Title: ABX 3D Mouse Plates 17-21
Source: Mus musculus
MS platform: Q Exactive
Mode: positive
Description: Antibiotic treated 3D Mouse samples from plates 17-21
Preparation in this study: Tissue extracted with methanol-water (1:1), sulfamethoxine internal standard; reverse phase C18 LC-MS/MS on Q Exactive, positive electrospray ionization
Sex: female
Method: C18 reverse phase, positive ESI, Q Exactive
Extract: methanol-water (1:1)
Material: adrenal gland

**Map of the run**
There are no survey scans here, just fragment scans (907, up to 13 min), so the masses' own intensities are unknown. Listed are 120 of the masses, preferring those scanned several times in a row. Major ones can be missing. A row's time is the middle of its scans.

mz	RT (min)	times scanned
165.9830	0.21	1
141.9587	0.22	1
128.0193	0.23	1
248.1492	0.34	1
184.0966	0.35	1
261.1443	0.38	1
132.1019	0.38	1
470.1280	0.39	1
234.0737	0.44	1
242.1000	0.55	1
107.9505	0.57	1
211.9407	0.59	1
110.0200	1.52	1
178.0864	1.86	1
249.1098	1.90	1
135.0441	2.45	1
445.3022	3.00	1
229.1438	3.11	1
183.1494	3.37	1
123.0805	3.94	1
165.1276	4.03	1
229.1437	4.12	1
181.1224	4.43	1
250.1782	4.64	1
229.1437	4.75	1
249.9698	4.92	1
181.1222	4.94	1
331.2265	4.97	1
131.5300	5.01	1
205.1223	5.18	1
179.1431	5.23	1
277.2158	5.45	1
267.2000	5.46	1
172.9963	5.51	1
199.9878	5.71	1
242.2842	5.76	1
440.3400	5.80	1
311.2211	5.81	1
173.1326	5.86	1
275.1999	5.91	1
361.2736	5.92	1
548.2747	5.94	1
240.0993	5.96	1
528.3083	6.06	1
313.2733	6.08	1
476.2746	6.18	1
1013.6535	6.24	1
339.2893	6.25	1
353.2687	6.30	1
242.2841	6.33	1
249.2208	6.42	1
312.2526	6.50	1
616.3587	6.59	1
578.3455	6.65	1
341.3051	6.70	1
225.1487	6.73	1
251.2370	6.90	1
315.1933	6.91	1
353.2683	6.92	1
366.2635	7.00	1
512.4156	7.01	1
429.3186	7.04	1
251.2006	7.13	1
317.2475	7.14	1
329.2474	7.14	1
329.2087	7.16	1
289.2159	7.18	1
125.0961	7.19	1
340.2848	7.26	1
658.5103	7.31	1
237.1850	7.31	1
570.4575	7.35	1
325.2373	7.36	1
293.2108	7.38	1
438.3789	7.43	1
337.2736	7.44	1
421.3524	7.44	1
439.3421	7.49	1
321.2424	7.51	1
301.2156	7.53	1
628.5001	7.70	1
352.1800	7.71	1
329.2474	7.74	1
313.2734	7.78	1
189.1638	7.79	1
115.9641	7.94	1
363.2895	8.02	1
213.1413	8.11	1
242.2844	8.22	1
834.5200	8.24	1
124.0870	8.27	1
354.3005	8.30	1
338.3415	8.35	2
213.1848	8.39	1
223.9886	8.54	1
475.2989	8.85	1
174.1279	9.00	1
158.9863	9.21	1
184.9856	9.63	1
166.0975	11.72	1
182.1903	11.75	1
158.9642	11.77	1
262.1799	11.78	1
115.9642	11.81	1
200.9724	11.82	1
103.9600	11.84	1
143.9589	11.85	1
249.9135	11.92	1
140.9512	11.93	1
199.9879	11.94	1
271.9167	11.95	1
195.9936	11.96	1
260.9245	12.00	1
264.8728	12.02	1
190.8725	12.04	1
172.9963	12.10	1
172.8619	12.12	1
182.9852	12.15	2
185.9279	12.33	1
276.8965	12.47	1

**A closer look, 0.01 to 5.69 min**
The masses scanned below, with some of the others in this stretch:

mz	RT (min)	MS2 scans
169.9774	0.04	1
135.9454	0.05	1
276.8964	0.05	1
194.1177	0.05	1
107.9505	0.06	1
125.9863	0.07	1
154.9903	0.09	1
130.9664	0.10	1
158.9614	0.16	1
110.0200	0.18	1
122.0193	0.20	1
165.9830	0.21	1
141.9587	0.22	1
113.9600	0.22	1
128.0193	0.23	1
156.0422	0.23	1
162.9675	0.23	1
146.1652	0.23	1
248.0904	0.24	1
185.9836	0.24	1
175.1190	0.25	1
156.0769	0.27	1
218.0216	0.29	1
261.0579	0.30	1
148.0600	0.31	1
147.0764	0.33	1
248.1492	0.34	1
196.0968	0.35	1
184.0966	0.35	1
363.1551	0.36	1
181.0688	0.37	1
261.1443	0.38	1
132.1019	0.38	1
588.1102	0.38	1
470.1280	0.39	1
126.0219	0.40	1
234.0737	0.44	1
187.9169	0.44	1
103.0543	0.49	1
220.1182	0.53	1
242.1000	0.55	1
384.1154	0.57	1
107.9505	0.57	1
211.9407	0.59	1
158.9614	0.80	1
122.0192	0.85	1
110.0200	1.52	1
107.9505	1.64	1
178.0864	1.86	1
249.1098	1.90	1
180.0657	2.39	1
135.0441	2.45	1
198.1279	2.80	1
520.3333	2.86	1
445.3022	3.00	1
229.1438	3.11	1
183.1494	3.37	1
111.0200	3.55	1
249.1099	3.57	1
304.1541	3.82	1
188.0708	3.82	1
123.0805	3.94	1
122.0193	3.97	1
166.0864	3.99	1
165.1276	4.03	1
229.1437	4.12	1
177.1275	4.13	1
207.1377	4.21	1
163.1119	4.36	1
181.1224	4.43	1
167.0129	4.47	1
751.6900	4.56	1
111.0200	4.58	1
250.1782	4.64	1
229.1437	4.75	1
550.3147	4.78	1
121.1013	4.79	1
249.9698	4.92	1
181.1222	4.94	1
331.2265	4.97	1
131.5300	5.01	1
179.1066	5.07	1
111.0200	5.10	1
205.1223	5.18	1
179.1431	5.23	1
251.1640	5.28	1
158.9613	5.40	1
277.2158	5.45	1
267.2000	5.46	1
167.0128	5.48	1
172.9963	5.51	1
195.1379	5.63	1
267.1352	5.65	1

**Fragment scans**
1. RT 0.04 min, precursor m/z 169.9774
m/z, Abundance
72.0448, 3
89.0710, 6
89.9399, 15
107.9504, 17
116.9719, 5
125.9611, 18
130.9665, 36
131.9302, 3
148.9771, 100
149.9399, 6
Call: Likely inorganic or metal-containing ion. (p = 0.80)

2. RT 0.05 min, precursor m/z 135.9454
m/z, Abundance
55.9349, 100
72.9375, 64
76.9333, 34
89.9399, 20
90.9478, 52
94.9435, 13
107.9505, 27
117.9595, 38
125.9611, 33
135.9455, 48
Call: Likely inorganic or metal-containing ion. (p = 0.80)

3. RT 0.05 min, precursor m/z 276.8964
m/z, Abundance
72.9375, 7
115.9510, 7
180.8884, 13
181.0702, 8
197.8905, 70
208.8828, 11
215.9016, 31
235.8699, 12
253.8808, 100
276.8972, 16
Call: Likely inorganic or metal-containing ion. (p = 0.80)

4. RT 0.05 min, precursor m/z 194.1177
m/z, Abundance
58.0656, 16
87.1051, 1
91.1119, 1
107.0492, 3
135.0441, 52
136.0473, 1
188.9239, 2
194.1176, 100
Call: Tentatively (4-carboxyphenyl)methyl-trimethylazanium, C[N+](C)(C)Cc1ccc(C(=O)O)cc1 (C11H16NO2, [M]+). (p = 0.58).
Assigned peaks: 194.1176 precursor; 135.0441 C8H7O2+ (C3H9N lost); 107.0492 C7H7O+ (C4H9NO lost); 58.0656 C3H8N+
Structure candidates for C11H16NO2 [M]+, most likely first: (4-carboxyphenyl)methyl-trimethylazanium, C[N+](C)(C)Cc1ccc(C(=O)O)cc1: 0.58; (3-carboxyphenyl)methyl-trimethylazanium, C[N+](C)(C)Cc1cccc(C(=O)O)c1: 0.06; something else: 0.36

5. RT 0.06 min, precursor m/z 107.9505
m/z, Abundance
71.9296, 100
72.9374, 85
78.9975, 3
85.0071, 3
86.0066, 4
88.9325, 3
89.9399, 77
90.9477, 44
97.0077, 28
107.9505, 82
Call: Likely inorganic or metal-containing ion. (p = 0.80)

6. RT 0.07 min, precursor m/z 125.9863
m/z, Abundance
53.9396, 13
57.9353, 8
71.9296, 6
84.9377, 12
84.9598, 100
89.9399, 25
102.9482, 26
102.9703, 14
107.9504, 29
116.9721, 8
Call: Likely inorganic or metal-containing ion. (p = 0.80)

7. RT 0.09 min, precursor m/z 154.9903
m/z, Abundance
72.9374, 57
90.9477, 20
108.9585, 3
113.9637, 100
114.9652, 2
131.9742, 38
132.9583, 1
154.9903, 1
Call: Likely inorganic or metal-containing ion. (p = 0.80)

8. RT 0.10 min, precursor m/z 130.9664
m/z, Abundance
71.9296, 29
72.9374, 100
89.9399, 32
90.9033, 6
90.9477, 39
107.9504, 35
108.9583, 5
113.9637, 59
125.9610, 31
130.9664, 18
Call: Likely inorganic or metal-containing ion. (p = 0.80)

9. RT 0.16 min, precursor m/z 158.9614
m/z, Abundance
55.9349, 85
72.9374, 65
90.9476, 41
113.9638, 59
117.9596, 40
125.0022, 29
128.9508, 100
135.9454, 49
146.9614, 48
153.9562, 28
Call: Likely salt cluster ion. (p = 0.80)

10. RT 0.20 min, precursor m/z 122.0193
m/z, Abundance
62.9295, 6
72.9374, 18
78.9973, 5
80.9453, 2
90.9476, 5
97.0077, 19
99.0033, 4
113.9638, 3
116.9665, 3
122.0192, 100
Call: Reads as magnesium adduct ion (MgC3H7O2Na+). A better scan would help confirm this. (p = 0.71)

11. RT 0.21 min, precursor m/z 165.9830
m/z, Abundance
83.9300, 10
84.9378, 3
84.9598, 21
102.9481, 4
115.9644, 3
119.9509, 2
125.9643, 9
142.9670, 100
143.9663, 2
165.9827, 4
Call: Likely inorganic or metal-containing ion. (p = 0.80)

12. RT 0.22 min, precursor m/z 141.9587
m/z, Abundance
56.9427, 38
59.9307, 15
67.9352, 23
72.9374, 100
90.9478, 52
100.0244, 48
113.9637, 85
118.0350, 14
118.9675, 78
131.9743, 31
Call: Likely inorganic or metal-containing ion. (p = 0.80)

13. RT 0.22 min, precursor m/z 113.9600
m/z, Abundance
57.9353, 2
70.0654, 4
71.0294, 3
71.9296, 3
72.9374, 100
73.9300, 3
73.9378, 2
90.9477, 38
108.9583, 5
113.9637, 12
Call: Likely inorganic or metal-containing ion. (p = 0.80)

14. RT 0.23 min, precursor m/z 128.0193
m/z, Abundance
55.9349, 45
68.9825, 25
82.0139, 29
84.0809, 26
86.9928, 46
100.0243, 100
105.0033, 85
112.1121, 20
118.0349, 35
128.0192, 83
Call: Reads as magnesium adduct ion (MgC3H6NO3+). (p = 0.73)

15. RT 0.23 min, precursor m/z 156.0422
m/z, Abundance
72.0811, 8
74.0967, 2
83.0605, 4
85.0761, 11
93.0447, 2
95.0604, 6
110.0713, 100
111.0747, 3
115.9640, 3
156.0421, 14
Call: Likely inorganic or metal-containing ion. A better scan would help confirm this. (p = 0.77)

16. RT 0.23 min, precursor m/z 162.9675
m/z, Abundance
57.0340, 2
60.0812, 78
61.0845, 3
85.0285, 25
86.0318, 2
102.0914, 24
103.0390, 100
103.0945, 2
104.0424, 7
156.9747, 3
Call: Likely inorganic or metal-containing ion. A better scan would help confirm this. (p = 0.78)

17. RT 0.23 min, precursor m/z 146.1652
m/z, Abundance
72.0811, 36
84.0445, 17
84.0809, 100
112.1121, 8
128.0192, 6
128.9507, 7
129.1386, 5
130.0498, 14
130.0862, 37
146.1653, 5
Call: [M+H]+ of C7H19N3, probably spermidine, NCCCCNCCCN. Much of the strong signal is not assigned to this ion.

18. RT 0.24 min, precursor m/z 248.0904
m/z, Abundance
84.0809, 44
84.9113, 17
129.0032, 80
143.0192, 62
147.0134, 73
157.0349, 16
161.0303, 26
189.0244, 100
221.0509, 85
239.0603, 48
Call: Fragments with one fitting formula: 84.0809 C5H10N+. Commonly read as 84.0809 (lysine or pipecolate immonium), though other structures fit.

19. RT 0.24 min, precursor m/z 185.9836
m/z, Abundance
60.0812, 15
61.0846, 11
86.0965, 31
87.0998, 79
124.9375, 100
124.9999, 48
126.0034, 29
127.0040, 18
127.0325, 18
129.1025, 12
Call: Unassigned.

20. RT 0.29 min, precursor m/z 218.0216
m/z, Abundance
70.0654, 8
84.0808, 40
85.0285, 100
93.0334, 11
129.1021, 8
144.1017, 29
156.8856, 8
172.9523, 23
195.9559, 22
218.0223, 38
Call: Best ion formula, uncertain: C9H9KNO3+. This ion alone may not settle the call.

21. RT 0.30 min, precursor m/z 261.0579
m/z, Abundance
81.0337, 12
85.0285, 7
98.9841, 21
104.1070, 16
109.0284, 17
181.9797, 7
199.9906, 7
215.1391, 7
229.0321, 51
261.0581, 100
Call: Ion C8H14NaO8+, likely [M+Na]+ of C8H14O8; structure open. (p = 0.89).
Assigned peaks: 261.0581 precursor; 229.0321 C7H10NaO7+ (CH4O lost); 109.0284 C6H5O2+; 85.0285 C4H5O2+; 81.0337 C5H5O+
Structure candidates for C8H14O8 [M+Na]+, most likely first: mucic acid dimethyl ester, COC(=O)C(O)C(O)C(O)C(O)C(=O)OC: 0.21; something else: 0.79

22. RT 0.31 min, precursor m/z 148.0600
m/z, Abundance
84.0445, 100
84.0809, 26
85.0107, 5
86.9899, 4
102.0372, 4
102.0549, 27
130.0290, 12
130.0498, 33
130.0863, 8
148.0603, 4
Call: [M+H]+ of C5H9NO4, probably glutamic acid, NC(CCC(=O)O)C(=O)O. (p = 0.86). Class: Carboxylic acids and derivatives. A better scan would help confirm this.
Assigned peaks: 148.0603 precursor; 130.0498 C5H8NO3+ (H2O lost); 102.0549 C4H8NO2+ (CH2O2 lost); 84.0445 C4H6NO+ (CH2O2 + H2O lost)
Structure candidates for C5H9NO4 [M+H]+, most likely first: glutamic acid, NC(CCC(=O)O)C(=O)O: 0.86; something else: 0.14

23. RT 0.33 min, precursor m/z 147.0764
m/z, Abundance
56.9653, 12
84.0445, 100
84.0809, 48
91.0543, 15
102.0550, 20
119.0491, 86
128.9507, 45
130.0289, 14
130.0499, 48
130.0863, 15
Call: [M+H]+ of C5H10N2O3, probably Glutamine, NC(=O)CCC(N)C(=O)O.

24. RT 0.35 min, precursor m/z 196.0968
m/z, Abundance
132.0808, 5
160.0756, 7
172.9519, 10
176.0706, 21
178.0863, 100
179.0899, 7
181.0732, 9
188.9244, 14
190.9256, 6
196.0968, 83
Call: Tentatively N-methyl-4,6,7-trihydroxy-1,2,3,4-tetrahydroisoquinoline, CN1Cc2cc(O)c(O)cc2C(O)C1 (C10H13NO3, [M+H]+). (p = 0.55).
Assigned peaks: 196.0968 precursor; 178.0863 C10H12NO2+ (H2O lost); 160.0756 C10H10NO+ (2 H2O lost); 132.0808 C9H10N+ (CH2O2 + H2O lost)
Structure candidates for C10H13NO3 [M+H]+, most likely first: N-methyl-4,6,7-trihydroxy-1,2,3,4-tetrahydroisoquinoline, CN1Cc2cc(O)c(O)cc2C(O)C1: 0.55; 2-methyl-3,4-dihydro-1H-isoquinoline-4,7,8-triol, CN1Cc2c(ccc(O)c2O)C(O)C1: 0.09; CN1Cc2cc(O)c(O)cc2CC1O (in silico): 0.03; something else: 0.33

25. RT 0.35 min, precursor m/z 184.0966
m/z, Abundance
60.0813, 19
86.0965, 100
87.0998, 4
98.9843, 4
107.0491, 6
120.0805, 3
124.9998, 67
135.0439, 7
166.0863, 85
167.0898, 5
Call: [M+H]+ of C9H13NO3, probably Epinephrine, CNCC(O)c1ccc(O)c(O)c1. (p = 0.85). Class: Phenols.
Assigned peaks: 166.0863 C9H12NO2+ (H2O lost); 135.0439 C8H7O2+; 107.0491 C7H7O+ (C2H7NO2 lost); 86.0965 C5H12N+ (C4H2O3 lost); 60.0813 C3H10N+
Structure candidates for C9H13NO3 [M+H]+, most likely first: Epinephrine, CNCC(O)c1ccc(O)c(O)c1: 0.85; something else: 0.15

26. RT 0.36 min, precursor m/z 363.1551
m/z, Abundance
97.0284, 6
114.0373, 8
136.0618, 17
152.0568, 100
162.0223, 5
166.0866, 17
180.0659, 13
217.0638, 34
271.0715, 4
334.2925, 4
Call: Best ion formula, uncertain: C18H23N2O6+. This ion alone may not settle the call.

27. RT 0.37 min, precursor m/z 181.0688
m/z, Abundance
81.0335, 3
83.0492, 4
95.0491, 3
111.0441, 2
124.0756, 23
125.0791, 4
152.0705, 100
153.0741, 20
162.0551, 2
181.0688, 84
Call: The ion is C9H10NO3+. What was isolated is the M+1 isotope of that ion. (p = 0.97)

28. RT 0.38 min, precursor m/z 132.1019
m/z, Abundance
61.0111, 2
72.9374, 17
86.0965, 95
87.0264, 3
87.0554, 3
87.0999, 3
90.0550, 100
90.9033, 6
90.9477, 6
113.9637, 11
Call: Ion C6H14NO2+, likely [M+H]+ of C6H13NO2; structure open. A better scan would help confirm this. (p = 0.92).
Assigned peaks: 90.0550 C3H8NO2+ (C3H6 lost); 86.0965 C5H12N+ (CH2O2 lost)
Structure candidates for C6H13NO2 [M+H]+, most likely first: 2-(propan-2-ylamino)propanoic acid, CC(C)NC(C)C(=O)O: 0.23; Leucine, CC(C)CC(N)C(=O)O: 0.07; something else: 0.70

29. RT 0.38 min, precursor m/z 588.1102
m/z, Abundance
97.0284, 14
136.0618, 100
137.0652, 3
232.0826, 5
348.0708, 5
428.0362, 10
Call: Likely CCOC1OC(COP(=O)(O)OP(=O)(O)OCC2OC(n3cnc4c(N)ncnc43)C(O)C2O)C(O)C1O or a close isomer (C17H27N5O14P2, [M+H]+). (p = 0.70).
Assigned peaks: 136.0618 C5H6N5+; 97.0284 C5H5O2+

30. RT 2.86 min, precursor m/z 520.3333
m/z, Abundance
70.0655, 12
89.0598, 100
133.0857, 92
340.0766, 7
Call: [M+NH4]+ of C22H46O12, probably undecaethylene glycol, OCCOCCOCCOCCOCCOCCOCCOCCOCCOCCOCCO. (p = 0.89).
Assigned peaks: 133.0857 C6H13O3+ from *CCOCCOCCO; 89.0598 C4H9O2+ from *CCOCCO
Structure candidates for C22H46O12 [M+NH4]+, most likely first: undecaethylene glycol, OCCOCCOCCOCCOCCOCCOCCOCCOCCOCCOCCO: 0.89; something else: 0.11

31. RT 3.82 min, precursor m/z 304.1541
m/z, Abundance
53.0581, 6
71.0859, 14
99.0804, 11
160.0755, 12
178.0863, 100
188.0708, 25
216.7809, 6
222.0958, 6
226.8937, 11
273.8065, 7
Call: Ion C17H22NO4+, likely [M+H]+ of C17H21NO4; structure open. (p = 0.83).
Assigned peaks: 188.0708 C11H10NO2+; 178.0863 C10H12NO2+; 160.0755 C10H10NO+; 99.0804 C6H11O+; 71.0859 C5H11+

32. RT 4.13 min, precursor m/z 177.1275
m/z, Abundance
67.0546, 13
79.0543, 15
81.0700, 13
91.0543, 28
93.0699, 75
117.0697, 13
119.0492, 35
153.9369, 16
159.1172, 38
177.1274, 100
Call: The ion is C12H17O+. A better scan would help confirm this. (p = 0.97).
Assigned peaks: 177.1274 precursor; 159.1172 C12H15+ (H2O lost); 119.0492 C8H7O+ (C4H10 lost); 117.0697 C9H9+ (C3H8O lost); 93.0699 C7H9+ (C5H8O lost); 91.0543 C7H7+ (C5H10O lost); 81.0700 C6H9+ (C6H8O lost); 79.0543 C6H7+ (C6H10O lost); 67.0546 C5H7+

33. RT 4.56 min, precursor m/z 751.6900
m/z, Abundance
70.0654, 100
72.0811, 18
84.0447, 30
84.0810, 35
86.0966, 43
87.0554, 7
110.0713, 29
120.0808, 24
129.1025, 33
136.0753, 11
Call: Fragments with one fitting formula: 136.0753 C8H10NO+, 129.1025 C6H13N2O+, 120.0808 C8H10N+, 110.0713 C5H8N3+, 87.0554 C3H7N2O+, 86.0966 C5H12N+, 84.0810 C5H10N+, 84.0447 C4H6NO+, 72.0811 C4H10N+, 70.0654 C4H8N+. Commonly read as 120.0808 (phenylalanine immonium), 110.0713 (histidine immonium), 86.0966 (leucine or isoleucine immonium), though other structures fit.

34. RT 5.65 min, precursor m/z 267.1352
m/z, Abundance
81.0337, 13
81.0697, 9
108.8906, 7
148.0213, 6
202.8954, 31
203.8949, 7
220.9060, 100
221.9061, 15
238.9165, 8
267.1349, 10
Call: Fragments with one fitting formula: 81.0697 C6H9+, 81.0337 C5H5O+.

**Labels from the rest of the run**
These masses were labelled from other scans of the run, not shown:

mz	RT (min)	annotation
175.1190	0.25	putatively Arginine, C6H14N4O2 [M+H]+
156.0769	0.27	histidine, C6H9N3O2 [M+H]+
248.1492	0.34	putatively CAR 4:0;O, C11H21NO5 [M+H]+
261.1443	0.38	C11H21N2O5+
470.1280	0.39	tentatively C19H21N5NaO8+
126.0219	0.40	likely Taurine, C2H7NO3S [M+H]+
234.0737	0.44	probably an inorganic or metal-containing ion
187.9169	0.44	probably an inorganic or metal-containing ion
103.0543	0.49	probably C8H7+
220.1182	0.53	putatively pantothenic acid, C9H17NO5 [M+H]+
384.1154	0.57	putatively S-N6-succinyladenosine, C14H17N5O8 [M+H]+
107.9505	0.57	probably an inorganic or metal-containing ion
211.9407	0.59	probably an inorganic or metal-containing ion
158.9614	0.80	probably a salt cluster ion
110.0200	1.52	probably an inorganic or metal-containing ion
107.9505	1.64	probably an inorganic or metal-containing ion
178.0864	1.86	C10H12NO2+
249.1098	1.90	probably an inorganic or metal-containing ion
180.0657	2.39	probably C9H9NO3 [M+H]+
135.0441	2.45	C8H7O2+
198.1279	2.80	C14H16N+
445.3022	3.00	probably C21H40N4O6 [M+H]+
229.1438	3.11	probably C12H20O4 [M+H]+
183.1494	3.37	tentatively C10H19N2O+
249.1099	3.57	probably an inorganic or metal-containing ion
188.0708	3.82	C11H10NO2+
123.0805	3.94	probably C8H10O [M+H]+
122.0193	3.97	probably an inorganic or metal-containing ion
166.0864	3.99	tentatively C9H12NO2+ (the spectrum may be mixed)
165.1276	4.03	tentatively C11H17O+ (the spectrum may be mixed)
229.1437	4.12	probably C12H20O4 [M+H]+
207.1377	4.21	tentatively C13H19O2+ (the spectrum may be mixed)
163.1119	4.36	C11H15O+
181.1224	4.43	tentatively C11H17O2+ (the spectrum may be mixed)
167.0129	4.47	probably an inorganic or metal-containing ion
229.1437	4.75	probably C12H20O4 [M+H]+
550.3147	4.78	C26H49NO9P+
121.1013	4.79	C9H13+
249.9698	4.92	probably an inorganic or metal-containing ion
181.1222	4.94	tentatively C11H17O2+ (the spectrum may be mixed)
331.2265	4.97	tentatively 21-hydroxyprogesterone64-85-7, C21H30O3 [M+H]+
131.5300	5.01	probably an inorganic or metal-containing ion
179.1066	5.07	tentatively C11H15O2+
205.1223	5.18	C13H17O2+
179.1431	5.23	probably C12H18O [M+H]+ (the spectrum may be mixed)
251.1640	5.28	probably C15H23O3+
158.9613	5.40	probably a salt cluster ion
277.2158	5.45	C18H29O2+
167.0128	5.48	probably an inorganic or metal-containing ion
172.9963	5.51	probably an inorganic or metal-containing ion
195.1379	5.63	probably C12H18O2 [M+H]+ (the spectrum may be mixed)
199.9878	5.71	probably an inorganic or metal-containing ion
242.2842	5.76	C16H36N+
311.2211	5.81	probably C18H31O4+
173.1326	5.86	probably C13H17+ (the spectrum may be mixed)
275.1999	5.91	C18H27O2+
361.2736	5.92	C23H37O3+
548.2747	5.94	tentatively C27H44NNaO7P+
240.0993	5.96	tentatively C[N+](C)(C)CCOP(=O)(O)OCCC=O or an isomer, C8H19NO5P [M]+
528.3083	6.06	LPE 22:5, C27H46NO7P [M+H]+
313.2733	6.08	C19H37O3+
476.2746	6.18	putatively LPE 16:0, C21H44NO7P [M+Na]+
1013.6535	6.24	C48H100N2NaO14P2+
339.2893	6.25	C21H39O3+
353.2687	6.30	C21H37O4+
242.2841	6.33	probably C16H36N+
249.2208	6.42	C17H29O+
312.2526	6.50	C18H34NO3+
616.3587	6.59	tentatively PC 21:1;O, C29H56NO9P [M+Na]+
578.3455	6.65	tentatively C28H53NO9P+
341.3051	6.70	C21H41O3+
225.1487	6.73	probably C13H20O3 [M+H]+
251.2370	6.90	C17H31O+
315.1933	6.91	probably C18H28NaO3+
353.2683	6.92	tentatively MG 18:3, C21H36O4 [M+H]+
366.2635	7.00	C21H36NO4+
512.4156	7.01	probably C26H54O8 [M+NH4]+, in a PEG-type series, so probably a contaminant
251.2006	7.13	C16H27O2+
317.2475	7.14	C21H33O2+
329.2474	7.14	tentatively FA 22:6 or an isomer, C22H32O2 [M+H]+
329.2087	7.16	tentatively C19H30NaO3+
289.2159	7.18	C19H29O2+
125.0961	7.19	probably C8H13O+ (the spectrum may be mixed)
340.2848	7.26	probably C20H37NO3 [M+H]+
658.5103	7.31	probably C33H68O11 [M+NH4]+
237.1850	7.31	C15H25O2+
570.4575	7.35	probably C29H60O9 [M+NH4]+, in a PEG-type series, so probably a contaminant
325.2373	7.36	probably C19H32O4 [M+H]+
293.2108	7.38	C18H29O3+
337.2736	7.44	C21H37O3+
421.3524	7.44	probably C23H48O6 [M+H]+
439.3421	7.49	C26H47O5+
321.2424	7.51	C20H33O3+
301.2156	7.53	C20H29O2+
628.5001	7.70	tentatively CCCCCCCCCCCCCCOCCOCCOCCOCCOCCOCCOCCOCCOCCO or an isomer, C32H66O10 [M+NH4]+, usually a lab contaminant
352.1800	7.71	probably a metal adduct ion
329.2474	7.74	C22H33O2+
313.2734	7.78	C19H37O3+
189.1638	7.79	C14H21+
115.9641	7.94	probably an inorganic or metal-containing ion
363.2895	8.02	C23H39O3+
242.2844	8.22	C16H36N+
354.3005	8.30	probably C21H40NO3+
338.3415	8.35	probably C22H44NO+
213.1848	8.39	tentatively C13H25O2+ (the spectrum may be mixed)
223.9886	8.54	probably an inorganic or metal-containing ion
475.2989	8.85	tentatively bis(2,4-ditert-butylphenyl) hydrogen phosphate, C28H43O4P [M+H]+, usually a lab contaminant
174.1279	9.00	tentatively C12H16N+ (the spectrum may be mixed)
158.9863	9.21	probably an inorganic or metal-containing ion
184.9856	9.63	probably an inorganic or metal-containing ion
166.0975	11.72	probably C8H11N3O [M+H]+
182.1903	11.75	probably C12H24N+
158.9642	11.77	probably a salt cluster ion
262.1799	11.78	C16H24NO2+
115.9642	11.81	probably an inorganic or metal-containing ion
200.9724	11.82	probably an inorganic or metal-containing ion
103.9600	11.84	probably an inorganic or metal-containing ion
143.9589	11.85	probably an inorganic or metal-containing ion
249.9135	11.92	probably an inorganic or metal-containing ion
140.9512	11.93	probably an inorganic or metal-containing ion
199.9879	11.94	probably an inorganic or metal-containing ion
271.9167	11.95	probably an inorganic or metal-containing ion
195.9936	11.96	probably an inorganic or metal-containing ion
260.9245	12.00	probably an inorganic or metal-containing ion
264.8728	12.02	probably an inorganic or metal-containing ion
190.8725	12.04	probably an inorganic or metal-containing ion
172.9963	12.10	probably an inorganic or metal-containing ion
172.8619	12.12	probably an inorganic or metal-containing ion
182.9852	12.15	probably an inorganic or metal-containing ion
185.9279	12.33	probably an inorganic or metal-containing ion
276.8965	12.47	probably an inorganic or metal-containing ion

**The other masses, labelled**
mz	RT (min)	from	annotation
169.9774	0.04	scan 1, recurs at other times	probably an inorganic or metal-containing ion (perhaps background, or a peak's tail)
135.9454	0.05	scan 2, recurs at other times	probably an inorganic or metal-containing ion (perhaps background, or a peak's tail)
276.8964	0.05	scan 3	probably an inorganic or metal-containing ion
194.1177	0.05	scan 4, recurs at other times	tentatively (4-carboxyphenyl)methyl-trimethylazanium, C11H16NO2 [M]+, usually a lab contaminant (perhaps background, or a peak's tail)
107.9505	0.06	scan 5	probably an inorganic or metal-containing ion
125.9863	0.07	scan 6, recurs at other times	probably an inorganic or metal-containing ion (perhaps background, or a peak's tail)
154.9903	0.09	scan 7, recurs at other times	probably an inorganic or metal-containing ion (perhaps background, or a peak's tail)
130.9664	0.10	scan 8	probably an inorganic or metal-containing ion
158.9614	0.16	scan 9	probably a salt cluster ion
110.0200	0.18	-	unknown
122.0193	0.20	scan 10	probably a magnesium adduct ion
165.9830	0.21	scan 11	probably an inorganic or metal-containing ion
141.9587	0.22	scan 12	probably an inorganic or metal-containing ion
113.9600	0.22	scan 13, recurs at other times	probably an inorganic or metal-containing ion (perhaps background, or a peak's tail)
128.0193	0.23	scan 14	probably a magnesium adduct ion
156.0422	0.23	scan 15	probably an inorganic or metal-containing ion
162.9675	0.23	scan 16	probably an inorganic or metal-containing ion
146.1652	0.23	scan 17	likely spermidine, C7H19N3 [M+H]+ (the spectrum may be mixed)
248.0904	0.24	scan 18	unknown
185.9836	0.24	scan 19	unknown
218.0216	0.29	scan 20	tentatively C9H9KNO3+
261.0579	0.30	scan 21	probably C8H14O8 [M+Na]+
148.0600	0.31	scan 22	likely glutamic acid, C5H9NO4 [M+H]+
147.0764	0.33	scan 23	likely Glutamine, C5H10N2O3 [M+H]+
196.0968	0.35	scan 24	tentatively N-methyl-4,6,7-trihydroxy-1,2,3,4-tetrahydroisoquinoline, C10H13NO3 [M+H]+
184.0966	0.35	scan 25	likely Epinephrine, C9H13NO3 [M+H]+
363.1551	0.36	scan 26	tentatively C18H23N2O6+
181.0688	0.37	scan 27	perhaps an isotope peak of C9H10NO3+
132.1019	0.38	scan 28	probably C6H13NO2 [M+H]+
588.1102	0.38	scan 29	likely CCOC1OC(COP(=O)(O)OP(=O)(O)OCC2OC(n3cnc4c(N)ncnc43)C(O)C2O)C(O)C1O or an isomer, C17H27N5O14P2 [M+H]+
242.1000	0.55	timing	probably [M+Na]+ of the molecule that gives 220.1182 (putatively pantothenic acid)
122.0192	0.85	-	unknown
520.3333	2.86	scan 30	likely undecaethylene glycol, C22H46O12 [M+NH4]+, usually a lab contaminant
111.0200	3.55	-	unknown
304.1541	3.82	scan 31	probably C17H21NO4 [M+H]+
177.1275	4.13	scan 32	probably C12H17O+
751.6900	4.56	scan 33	unknown
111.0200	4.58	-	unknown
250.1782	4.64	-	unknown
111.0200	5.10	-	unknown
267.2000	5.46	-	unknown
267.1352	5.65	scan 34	unknown
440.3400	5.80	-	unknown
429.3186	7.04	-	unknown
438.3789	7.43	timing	probably [M+NH4]+ of the molecule that gives 421.3524 (C23H48O6)
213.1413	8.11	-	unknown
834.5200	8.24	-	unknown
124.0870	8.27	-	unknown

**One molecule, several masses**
- At 0.53 min, 2 masses probably come from one molecule, putatively pantothenic acid (C9H17NO5): 220.1182 [M+H]+ and 242.1000 [M+Na]+.
- At 7.44 min, 2 masses probably come from one molecule, C23H48O6: 421.3524 [M+H]+ and 438.3789 [M+NH4]+.